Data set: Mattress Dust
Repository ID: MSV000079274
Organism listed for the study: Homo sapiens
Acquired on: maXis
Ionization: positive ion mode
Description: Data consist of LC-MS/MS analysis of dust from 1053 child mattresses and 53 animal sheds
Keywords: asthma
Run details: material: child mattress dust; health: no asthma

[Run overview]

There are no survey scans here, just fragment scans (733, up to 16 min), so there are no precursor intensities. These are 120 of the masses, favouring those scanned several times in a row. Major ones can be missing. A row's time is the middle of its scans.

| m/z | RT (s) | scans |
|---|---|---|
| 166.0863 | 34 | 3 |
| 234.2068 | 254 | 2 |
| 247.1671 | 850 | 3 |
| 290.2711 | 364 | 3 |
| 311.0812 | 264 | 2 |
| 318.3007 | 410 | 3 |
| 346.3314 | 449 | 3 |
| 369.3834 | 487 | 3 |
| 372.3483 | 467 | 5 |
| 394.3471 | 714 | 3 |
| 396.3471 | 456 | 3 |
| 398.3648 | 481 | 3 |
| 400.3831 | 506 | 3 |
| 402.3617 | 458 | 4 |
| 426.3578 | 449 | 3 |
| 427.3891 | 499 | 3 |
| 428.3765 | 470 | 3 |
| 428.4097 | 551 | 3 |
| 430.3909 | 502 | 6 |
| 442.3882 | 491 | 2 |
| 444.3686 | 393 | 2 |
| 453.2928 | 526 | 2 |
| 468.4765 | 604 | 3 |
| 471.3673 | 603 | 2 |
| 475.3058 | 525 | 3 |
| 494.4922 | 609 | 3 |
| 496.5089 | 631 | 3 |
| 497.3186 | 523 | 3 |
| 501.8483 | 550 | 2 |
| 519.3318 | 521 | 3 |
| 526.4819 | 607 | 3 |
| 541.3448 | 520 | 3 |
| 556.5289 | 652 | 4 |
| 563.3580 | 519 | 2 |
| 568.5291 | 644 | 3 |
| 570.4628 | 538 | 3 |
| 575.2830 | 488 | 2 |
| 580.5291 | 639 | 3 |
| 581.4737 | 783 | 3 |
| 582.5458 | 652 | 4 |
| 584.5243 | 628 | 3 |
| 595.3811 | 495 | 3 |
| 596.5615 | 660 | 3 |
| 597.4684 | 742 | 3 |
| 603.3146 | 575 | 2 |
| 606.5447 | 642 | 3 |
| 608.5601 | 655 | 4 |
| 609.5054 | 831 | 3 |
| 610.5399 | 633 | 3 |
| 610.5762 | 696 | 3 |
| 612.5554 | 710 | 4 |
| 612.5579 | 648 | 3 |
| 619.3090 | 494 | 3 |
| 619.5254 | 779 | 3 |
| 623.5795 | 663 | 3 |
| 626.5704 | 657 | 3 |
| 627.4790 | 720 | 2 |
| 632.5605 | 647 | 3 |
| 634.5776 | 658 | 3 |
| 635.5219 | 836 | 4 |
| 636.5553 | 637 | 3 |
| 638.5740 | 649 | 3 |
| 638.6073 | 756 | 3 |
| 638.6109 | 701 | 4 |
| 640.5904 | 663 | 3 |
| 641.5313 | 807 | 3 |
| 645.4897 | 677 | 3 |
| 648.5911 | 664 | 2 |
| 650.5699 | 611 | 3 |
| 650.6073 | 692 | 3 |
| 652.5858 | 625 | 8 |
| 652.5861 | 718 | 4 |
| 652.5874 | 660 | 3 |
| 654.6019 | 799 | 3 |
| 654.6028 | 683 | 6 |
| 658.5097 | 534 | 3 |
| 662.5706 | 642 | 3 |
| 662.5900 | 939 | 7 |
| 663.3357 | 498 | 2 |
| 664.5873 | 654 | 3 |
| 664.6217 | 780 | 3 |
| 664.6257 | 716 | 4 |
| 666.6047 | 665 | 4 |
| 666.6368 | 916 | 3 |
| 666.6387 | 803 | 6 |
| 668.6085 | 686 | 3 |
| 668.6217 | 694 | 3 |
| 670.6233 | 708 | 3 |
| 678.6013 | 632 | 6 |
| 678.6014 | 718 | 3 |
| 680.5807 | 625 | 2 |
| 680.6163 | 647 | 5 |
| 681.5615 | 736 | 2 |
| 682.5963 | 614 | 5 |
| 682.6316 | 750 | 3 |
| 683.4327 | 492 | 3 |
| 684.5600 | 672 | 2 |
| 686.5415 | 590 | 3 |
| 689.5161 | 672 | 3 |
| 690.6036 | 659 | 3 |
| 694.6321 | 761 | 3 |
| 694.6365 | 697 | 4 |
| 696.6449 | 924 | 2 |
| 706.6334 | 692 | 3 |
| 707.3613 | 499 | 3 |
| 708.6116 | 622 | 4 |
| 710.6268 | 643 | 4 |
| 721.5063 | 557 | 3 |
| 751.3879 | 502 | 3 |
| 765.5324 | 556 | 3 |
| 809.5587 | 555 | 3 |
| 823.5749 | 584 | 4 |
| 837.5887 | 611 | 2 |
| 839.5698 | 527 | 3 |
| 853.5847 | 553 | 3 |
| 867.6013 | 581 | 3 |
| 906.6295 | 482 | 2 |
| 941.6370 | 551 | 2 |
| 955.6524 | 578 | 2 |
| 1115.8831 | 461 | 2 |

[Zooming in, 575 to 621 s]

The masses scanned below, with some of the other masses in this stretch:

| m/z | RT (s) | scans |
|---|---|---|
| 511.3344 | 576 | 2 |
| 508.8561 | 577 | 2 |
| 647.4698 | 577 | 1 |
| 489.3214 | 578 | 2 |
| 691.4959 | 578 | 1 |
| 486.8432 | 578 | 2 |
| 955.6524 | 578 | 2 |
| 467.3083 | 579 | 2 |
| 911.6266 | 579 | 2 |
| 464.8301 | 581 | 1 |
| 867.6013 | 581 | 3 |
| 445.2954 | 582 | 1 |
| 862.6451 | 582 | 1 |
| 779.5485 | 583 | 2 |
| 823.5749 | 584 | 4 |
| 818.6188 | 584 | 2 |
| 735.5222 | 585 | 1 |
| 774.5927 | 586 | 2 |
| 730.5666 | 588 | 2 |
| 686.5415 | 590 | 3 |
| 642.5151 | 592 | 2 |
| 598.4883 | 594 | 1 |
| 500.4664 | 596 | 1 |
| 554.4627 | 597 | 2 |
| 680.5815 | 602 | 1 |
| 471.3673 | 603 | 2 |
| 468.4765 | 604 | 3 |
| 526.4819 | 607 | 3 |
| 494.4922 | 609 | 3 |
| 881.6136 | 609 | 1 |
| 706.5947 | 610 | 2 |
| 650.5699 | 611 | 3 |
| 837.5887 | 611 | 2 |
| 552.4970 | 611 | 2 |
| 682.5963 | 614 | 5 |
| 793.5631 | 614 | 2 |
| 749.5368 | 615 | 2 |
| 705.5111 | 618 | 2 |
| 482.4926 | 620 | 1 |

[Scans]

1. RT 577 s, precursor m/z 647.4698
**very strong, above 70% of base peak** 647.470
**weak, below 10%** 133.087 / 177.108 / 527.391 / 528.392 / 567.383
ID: C33H68NaO10+; most likely C33H68O10 as [M+Na]+. No structure assigned. This scan alone may not settle the call.
Chance of each structure for C33H68O10 [M+Na]+:
  CCCCCCCCCCCCCCCOCCOCCOCCOCCOCCOCCOCCOCCOCCO, p=0.28
  CCCCCCCCCCCCCOCCOCCOCCOCCOCCOCCOCCOCCOCCOCC, p=0.08
  CCCCCCCCCCCCOCC(C)OCC(C)OCC(C)OCCOCCOCCOCCOCCOCCO, p=0.04
  other, p=0.60
Peak assignments:
  647.470 = precursor
  133.087 = C6H13O3+

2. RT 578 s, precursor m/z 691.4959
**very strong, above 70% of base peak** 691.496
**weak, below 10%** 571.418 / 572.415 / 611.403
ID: Ion formula probably C35H72NaO11+. This scan alone may not settle the call.

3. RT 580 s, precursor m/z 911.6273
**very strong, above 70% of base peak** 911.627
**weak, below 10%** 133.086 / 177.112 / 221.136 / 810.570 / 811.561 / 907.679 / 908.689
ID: C45H92NaO16+; most likely C45H92O16 as [M+Na]+. No structure assigned. This ion alone may not settle the call.
Peak assignments:
  911.627 = precursor
  221.136 = C10H21O5+
  177.112 = C8H17O4+
  133.086 = C6H13O3+

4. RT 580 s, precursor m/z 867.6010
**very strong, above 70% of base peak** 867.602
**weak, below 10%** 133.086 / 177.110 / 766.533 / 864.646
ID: Ion formula probably C43H88NaO15+. This scan alone may not settle the call.

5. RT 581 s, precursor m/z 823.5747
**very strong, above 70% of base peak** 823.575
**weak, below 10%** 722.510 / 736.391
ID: Ion formula probably C41H84NaO14+. This ion alone may not settle the call.

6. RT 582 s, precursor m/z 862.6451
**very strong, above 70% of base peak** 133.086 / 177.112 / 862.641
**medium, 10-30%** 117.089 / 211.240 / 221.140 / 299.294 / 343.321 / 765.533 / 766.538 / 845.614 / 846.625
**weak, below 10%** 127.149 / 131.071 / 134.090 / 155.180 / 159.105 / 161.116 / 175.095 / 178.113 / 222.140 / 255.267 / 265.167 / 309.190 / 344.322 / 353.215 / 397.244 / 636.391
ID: [M+NH4]+ of C43H88O15; a weak lead is CCCCCCCCCCCCCCCOCCOCCOCCOCCOCCOCCOCCOCCOCCOCCOCCOCCOCCOCCO or something close to it. Class: Organooxygen compounds.
Chance of each structure for C43H88O15 [M+NH4]+:
  CCCCCCCCCCCCCCCOCCOCCOCCOCCOCCOCCOCCOCCOCCOCCOCCOCCOCCOCCO, p=0.29
  other, p=0.71
Peak assignments:
  862.641 = precursor
  845.614 = C43H89O15+
  397.244 = C18H37O9+
  343.321 = C21H43O3+
  309.190 = C14H29O7+
  299.294 = C19H39O2+
  255.267 = C17H35O+
  221.140 = C10H21O5+
  211.240 = C15H31+
  177.112 = C8H17O4+
  175.095 = C8H15O4+
  161.116 = C8H17O3+
  155.180 = C11H23+
  133.086 = C6H13O3+
  131.071 = C6H11O3+
  127.149 = C9H19+
  117.089 = C6H13O2+

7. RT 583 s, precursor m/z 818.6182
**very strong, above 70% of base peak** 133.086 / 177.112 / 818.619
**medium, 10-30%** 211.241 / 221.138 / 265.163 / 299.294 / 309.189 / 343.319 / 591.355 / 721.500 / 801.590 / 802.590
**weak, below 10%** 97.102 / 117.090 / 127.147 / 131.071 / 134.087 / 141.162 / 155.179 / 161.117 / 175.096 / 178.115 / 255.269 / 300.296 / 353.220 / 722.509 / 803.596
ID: [M+NH4]+ of C41H84O14; a weak lead is CCCCCCCCCCCCCCCOCCOCCOCCOCCOCCOCCOCCOCCOCCOCCOCCOCCOCCO or something close to it. Class: Organooxygen compounds.
Chance of each structure for C41H84O14 [M+NH4]+:
  CCCCCCCCCCCCCCCOCCOCCOCCOCCOCCOCCOCCOCCOCCOCCOCCOCCOCCO, p=0.38
  other, p=0.62
Peak assignments:
  818.619 = precursor
  802.590 = C40H84NO14+
  801.590 = C41H85O14+
  591.355 = C26H55O14+
  343.319 = C21H43O3+
  309.189 = C14H29O7+
  299.294 = C19H39O2+
  265.163 = C12H25O6+
  255.269 = C17H35O+
  221.138 = C10H21O5+
  211.241 = C15H31+
  177.112 = C8H17O4+
  175.096 = C8H15O4+
  161.117 = C8H17O3+
  155.179 = C11H23+
  141.162 = C10H21+
  133.086 = C6H13O3+
  131.071 = C6H11O3+
  127.147 = C9H19+
  117.090 = C6H13O2+
  97.102 = C7H13+

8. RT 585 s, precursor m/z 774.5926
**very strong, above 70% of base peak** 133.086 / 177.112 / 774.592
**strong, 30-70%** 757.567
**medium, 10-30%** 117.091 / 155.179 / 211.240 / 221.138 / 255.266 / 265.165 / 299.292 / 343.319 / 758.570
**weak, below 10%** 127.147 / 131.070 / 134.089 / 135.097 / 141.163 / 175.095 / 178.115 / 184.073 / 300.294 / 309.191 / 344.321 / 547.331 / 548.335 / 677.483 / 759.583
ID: C39H84NO13+; most likely C39H80O13 as [M+NH4]+. No structure assigned. Class: Organooxygen compounds.
Chance of each structure for C39H80O13 [M+NH4]+:
  CCCCCCCCCCCCCCCOCCOCCOCCOCCOCCOCCOCCOCCOCCOCCOCCOCCO, p=0.43
  other, p=0.57
Peak assignments:
  774.592 = precursor
  757.567 = C39H81O13+
  547.331 = C24H51O13+
  343.319 = C21H43O3+
  309.191 = C14H29O7+
  299.292 = C19H39O2+
  265.165 = C12H25O6+
  255.266 = C17H35O+
  221.138 = C10H21O5+
  211.240 = C15H31+
  177.112 = C8H17O4+
  175.095 = C8H15O4+
  155.179 = C11H23+
  141.163 = C10H21+
  133.086 = C6H13O3+
  131.070 = C6H11O3+
  127.147 = C9H19+
  117.091 = C6H13O2+

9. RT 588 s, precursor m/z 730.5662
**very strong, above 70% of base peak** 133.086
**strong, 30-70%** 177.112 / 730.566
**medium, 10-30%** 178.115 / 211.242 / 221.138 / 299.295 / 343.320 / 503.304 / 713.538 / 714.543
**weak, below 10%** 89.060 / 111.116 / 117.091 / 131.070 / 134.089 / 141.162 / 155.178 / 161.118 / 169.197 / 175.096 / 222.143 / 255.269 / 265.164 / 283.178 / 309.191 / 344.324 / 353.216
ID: C37H80NO12+; most likely C37H76O12 as [M+NH4]+. No structure assigned. Class: Organooxygen compounds.
Chance of each structure for C37H76O12 [M+NH4]+:
  CCCCCCCCCCCCCCCOCCOCCOCCOCCOCCOCCOCCOCCOCCOCCOCCO, p=0.44
  other, p=0.56
Peak assignments:
  730.566 = precursor
  713.538 = C37H77O12+
  503.304 = C22H47O12+
  343.320 = C21H43O3+
  309.191 = C14H29O7+
  299.295 = C19H39O2+
  265.164 = C12H25O6+
  255.269 = C17H35O+
  221.138 = C10H21O5+
  211.242 = C15H31+
  177.112 = C8H17O4+
  175.096 = C8H15O4+
  161.118 = C8H17O3+
  155.178 = C11H23+
  141.162 = C10H21+
  133.086 = C6H13O3+
  117.091 = C6H13O2+
  111.116 = C8H15+

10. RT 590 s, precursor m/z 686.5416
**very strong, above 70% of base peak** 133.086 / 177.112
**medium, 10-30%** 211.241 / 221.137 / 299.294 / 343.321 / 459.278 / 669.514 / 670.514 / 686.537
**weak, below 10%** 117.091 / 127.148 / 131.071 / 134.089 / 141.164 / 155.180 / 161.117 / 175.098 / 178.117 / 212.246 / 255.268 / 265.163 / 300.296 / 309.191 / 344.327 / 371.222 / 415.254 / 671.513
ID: C35H76NO11+; most likely C35H72O11 as [M+NH4]+. No structure assigned. This scan alone may not settle the call.
Chance of each structure for C35H72O11 [M+NH4]+:
  CCCCCCCCCCCCCCCOCCOCCOCCOCCOCCOCCOCCOCCOCCOCCO, p=0.33
  other, p=0.67
Peak assignments:
  686.537 = precursor
  670.514 = C34H72NO11+
  669.514 = C35H73O11+
  459.278 = C20H43O11+
  415.254 = C18H39O10+
  343.321 = C21H43O3+
  309.191 = C14H29O7+
  299.294 = C19H39O2+
  265.163 = C12H25O6+
  255.268 = C17H35O+
  221.137 = C10H21O5+
  211.241 = C15H31+
  177.112 = C8H17O4+
  175.098 = C8H15O4+
  161.117 = C8H17O3+
  155.180 = C11H23+
  141.164 = C10H21+
  133.086 = C6H13O3+
  131.071 = C6H11O3+
  127.148 = C9H19+
  117.091 = C6H13O2+

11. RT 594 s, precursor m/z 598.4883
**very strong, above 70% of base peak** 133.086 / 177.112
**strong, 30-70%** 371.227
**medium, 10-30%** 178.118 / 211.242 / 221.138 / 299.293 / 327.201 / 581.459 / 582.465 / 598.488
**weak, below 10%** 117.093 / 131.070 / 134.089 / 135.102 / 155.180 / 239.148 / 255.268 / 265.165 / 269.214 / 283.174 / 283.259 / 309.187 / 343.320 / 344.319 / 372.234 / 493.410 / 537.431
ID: [M+NH4]+ of C31H64O9; a weak lead is CCCCCCCCCCCCCCCOCCOCCOCCOCCOCCOCCOCCOCCO or something close to it. Class: Organooxygen compounds.
Chance of each structure for C31H64O9 [M+NH4]+:
  CCCCCCCCCCCCCCCOCCOCCOCCOCCOCCOCCOCCOCCO, p=0.41
  other, p=0.59
Peak assignments:
  598.488 = precursor
  581.459 = C31H65O9+
  537.431 = C29H61O8+
  493.410 = C27H57O7+
  371.227 = C16H35O9+
  327.201 = C14H31O8+
  299.293 = C19H39O2+
  283.174 = C12H27O7+
  265.165 = C12H25O6+
  255.268 = C17H35O+
  239.148 = C10H23O6+
  211.242 = C15H31+
  155.180 = C11H23+
  135.102 = C6H15O3+
  131.070 = C6H11O3+

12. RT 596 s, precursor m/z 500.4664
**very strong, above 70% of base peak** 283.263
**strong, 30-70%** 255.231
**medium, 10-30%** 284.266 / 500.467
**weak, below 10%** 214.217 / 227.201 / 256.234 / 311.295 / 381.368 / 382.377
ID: Candidate ion formulas, none certain: C30H62NO4+, score 0.50.

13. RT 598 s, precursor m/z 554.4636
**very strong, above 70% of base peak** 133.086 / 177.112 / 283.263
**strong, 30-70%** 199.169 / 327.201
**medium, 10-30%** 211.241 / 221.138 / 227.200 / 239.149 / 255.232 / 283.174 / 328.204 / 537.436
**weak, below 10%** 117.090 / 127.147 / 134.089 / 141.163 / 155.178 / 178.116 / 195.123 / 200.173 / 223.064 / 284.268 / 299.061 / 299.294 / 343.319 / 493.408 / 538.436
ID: [M+NH4]+ of C29H60O8; a weak lead is CCCCCCCCCCCCCCCOCCOCCOCCOCCOCCOCCOCCO or something close to it.
Chance of each structure for C29H60O8 [M+NH4]+:
  CCCCCCCCCCCCCCCOCCOCCOCCOCCOCCOCCOCCO, p=0.20
  other, p=0.80
Peak assignments:
  537.436 = C29H61O8+
  493.408 = C27H57O7+
  327.201 = C14H31O8+
  283.174 = C12H27O7+
  255.232 = C16H31O2+
  239.149 = C10H23O6+
  227.200 = C14H27O2+
  211.241 = C15H31+
  199.169 = C12H23O2+
  195.123 = C8H19O5+
  155.178 = C11H23+
  141.163 = C10H21+
  117.090 = C6H13O2+

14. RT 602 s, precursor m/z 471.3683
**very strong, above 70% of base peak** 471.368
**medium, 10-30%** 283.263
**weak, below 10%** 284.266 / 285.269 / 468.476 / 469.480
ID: Ion formula probably C25H52NaO6+. This ion alone may not settle the call.

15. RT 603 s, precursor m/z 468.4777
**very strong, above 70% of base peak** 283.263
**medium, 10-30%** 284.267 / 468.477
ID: C30H62NO2+; most likely C30H62NO2 as [M]+. No structure assigned. Class: Fatty Acyls.
Chance of each structure for C30H62NO2 [M]+:
  CCCCCCCCCCCCCCCC(=O)OCC[N+](C)(C)CCCCCCCCCC (in silico), p=0.12
  tributyl(2-hexadecanoyloxyethyl)azanium, CCCCCCCCCCCCCCCC(=O)OCC[N+](CCCC)(CCCC)CCCC, p=0.11
  other, p=0.77

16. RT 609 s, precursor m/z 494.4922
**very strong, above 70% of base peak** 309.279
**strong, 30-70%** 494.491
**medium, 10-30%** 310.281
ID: C32H64NO2+; most likely C32H64NO2 as [M]+. No structure assigned. Class: Fatty Acyls.
Chance of each structure for C32H64NO2 [M]+:
  CCCCCCCCC=CCCCCCCCC(=O)OCC[N+](C)(C)CCCCCCCCCC (in silico), p=0.14
  other, p=0.86
Peak assignments:
  494.491 = precursor
  309.279 = C20H37O2+

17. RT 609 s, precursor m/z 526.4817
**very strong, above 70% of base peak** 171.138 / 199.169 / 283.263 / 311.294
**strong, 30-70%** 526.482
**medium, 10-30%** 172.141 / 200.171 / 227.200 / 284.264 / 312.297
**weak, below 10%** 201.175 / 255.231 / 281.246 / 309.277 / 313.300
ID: Ion formula probably C32H64NO4+.
Peak assignments:
  526.482 = precursor
  311.294 = C20H39O2+
  309.277 = C20H37O2+
  255.231 = C16H31O2+
  227.200 = C14H27O2+
  199.169 = C12H23O2+
  171.138 = C10H19O2+

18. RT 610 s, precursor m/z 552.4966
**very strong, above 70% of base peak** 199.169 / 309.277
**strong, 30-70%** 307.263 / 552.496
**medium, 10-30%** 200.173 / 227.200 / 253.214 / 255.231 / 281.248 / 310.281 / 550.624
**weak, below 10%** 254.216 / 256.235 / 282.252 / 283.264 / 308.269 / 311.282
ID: Candidate ion formulas, none certain: C34H66NO4+, score 0.56. Under C34H66NO4+: fragment formulas: 309.277 C20H37O2+, 307.263 C20H35O2+, 281.248 C18H33O2+, 255.231 C16H31O2+, 253.214 C16H29O2+, 227.200 C14H27O2+, 199.169 C12H23O2+.

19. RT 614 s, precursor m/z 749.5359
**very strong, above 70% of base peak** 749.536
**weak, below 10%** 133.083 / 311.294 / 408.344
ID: Composition C38H78NaO12+; not identified further. This ion alone may not settle the call.

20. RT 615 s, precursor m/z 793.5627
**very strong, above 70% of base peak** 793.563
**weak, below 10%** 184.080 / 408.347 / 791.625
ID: Composition C40H82NaO13+; not identified further. This ion alone may not settle the call.

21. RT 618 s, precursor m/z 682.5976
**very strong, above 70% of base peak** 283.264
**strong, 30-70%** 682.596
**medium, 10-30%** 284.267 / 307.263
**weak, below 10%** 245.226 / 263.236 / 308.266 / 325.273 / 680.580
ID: Ion formula probably C41H80NO6+.
Peak assignments:
  682.596 = precursor
  325.273 = C20H37O3+
  307.263 = C20H35O2+
  263.236 = C18H31O+

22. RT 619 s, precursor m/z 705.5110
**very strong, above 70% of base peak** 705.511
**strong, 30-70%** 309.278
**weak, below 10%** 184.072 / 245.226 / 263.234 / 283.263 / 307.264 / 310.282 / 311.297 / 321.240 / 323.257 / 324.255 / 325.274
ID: C36H74NaO11+; most likely C36H74O11 as [M+Na]+. No structure assigned. This ion alone may not settle the call.
Peak assignments:
  705.511 = precursor
  311.297 = C20H39O2+

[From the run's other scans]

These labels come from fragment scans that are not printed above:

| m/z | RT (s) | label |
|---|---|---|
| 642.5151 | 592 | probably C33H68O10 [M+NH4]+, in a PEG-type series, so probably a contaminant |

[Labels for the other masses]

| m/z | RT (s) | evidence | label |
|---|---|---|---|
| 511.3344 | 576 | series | probably an ethoxylated polymer, one of a series with steps of C2H4O |
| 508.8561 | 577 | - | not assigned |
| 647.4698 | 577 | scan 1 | probably C33H68O10 [M+Na]+, in a PEG-type series, so probably a contaminant |
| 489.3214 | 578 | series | probably an ethoxylated polymer, one of a series with steps of C2H4O |
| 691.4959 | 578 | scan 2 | tentatively C35H72NaO11+, in a PEG-type series, so probably a contaminant |
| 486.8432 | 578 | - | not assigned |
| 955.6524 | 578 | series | probably an ethoxylated polymer, one of a series with steps of C2H4O |
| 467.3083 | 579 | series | probably an ethoxylated polymer, one of a series with steps of C2H4O |
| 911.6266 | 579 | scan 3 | probably C45H92O16 [M+Na]+, in a PEG-type series, so probably a contaminant |
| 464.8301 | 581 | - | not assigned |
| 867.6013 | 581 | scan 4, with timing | probably [M+Na]+ of the molecule that gives 862.6451 (C43H88O15), usually a lab contaminant |
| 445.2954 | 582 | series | probably an ethoxylated polymer, one of a series with steps of C2H4O |
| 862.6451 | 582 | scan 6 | tentatively CCCCCCCCCCCCCCCOCCOCCOCCOCCOCCOCCOCCOCCOCCOCCOCCOCCOCCOCCO or an isomer, C43H88O15 [M+NH4]+, usually a lab contaminant |
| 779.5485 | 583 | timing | probably [M+Na]+ of the molecule that gives 774.5927 (C39H80O13), in a PEG-type series, so probably a contaminant |
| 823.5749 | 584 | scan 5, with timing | probably [M+Na]+ of the molecule that gives 818.6188 (C41H84O14), usually a lab contaminant |
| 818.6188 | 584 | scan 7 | tentatively CCCCCCCCCCCCCCCOCCOCCOCCOCCOCCOCCOCCOCCOCCOCCOCCOCCOCCO or an isomer, C41H84O14 [M+NH4]+, usually a lab contaminant |
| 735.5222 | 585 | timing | probably [M+Na]+ of the molecule that gives 730.5666 (C37H76O12), in a PEG-type series, so probably a contaminant |
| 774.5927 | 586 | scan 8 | probably C39H80O13 [M+NH4]+, in a PEG-type series, so probably a contaminant |
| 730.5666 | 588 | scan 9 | probably C37H76O12 [M+NH4]+, in a PEG-type series, so probably a contaminant |
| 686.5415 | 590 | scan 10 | probably C35H72O11 [M+NH4]+, in a PEG-type series, so probably a contaminant |
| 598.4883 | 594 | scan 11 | tentatively CCCCCCCCCCCCCCCOCCOCCOCCOCCOCCOCCOCCOCCO or an isomer, C31H64O9 [M+NH4]+, usually a lab contaminant |
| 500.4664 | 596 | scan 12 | not assigned |
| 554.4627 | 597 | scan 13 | tentatively CCCCCCCCCCCCCCCOCCOCCOCCOCCOCCOCCOCCO or an isomer, C29H60O8 [M+NH4]+, usually a lab contaminant |
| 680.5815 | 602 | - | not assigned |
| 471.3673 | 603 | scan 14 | tentatively C25H52NaO6+ |
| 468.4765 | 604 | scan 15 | probably C30H62NO2 [M]+ |
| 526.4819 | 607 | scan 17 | tentatively C32H64NO4+ |
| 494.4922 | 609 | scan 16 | probably C32H64NO2 [M]+ |
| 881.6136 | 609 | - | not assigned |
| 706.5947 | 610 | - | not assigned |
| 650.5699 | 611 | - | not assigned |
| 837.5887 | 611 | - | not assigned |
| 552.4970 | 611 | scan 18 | not assigned |
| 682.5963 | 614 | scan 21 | tentatively C41H80NO6+ |
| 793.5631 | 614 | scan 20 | probably C40H82NaO13+ |
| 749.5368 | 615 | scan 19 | probably C38H78NaO12+ |
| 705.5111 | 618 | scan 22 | probably C36H74O11 [M+Na]+ |
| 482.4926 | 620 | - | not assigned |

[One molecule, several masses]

- At 582 s, 2 masses probably come from one molecule, tentatively CCCCCCCCCCCCCCCOCCOCCOCCOCCOCCOCCOCCOCCOCCOCCOCCOCCOCCOCCO or an isomer (C43H88O15), usually a lab contaminant: 862.6451 [M+NH4]+ and 867.6013 [M+Na]+.
- At 584 s, 2 masses probably come from one molecule, tentatively CCCCCCCCCCCCCCCOCCOCCOCCOCCOCCOCCOCCOCCOCCOCCOCCOCCOCCO or an isomer (C41H84O14), usually a lab contaminant: 818.6188 [M+NH4]+ and 823.5749 [M+Na]+.
- At 586 s, 2 masses probably come from one molecule, C39H80O13, in a PEG-type series, so probably a contaminant: 774.5927 [M+NH4]+ and 779.5485 [M+Na]+.
- At 588 s, 2 masses probably come from one molecule, C37H76O12, in a PEG-type series, so probably a contaminant: 730.5666 [M+NH4]+ and 735.5222 [M+Na]+.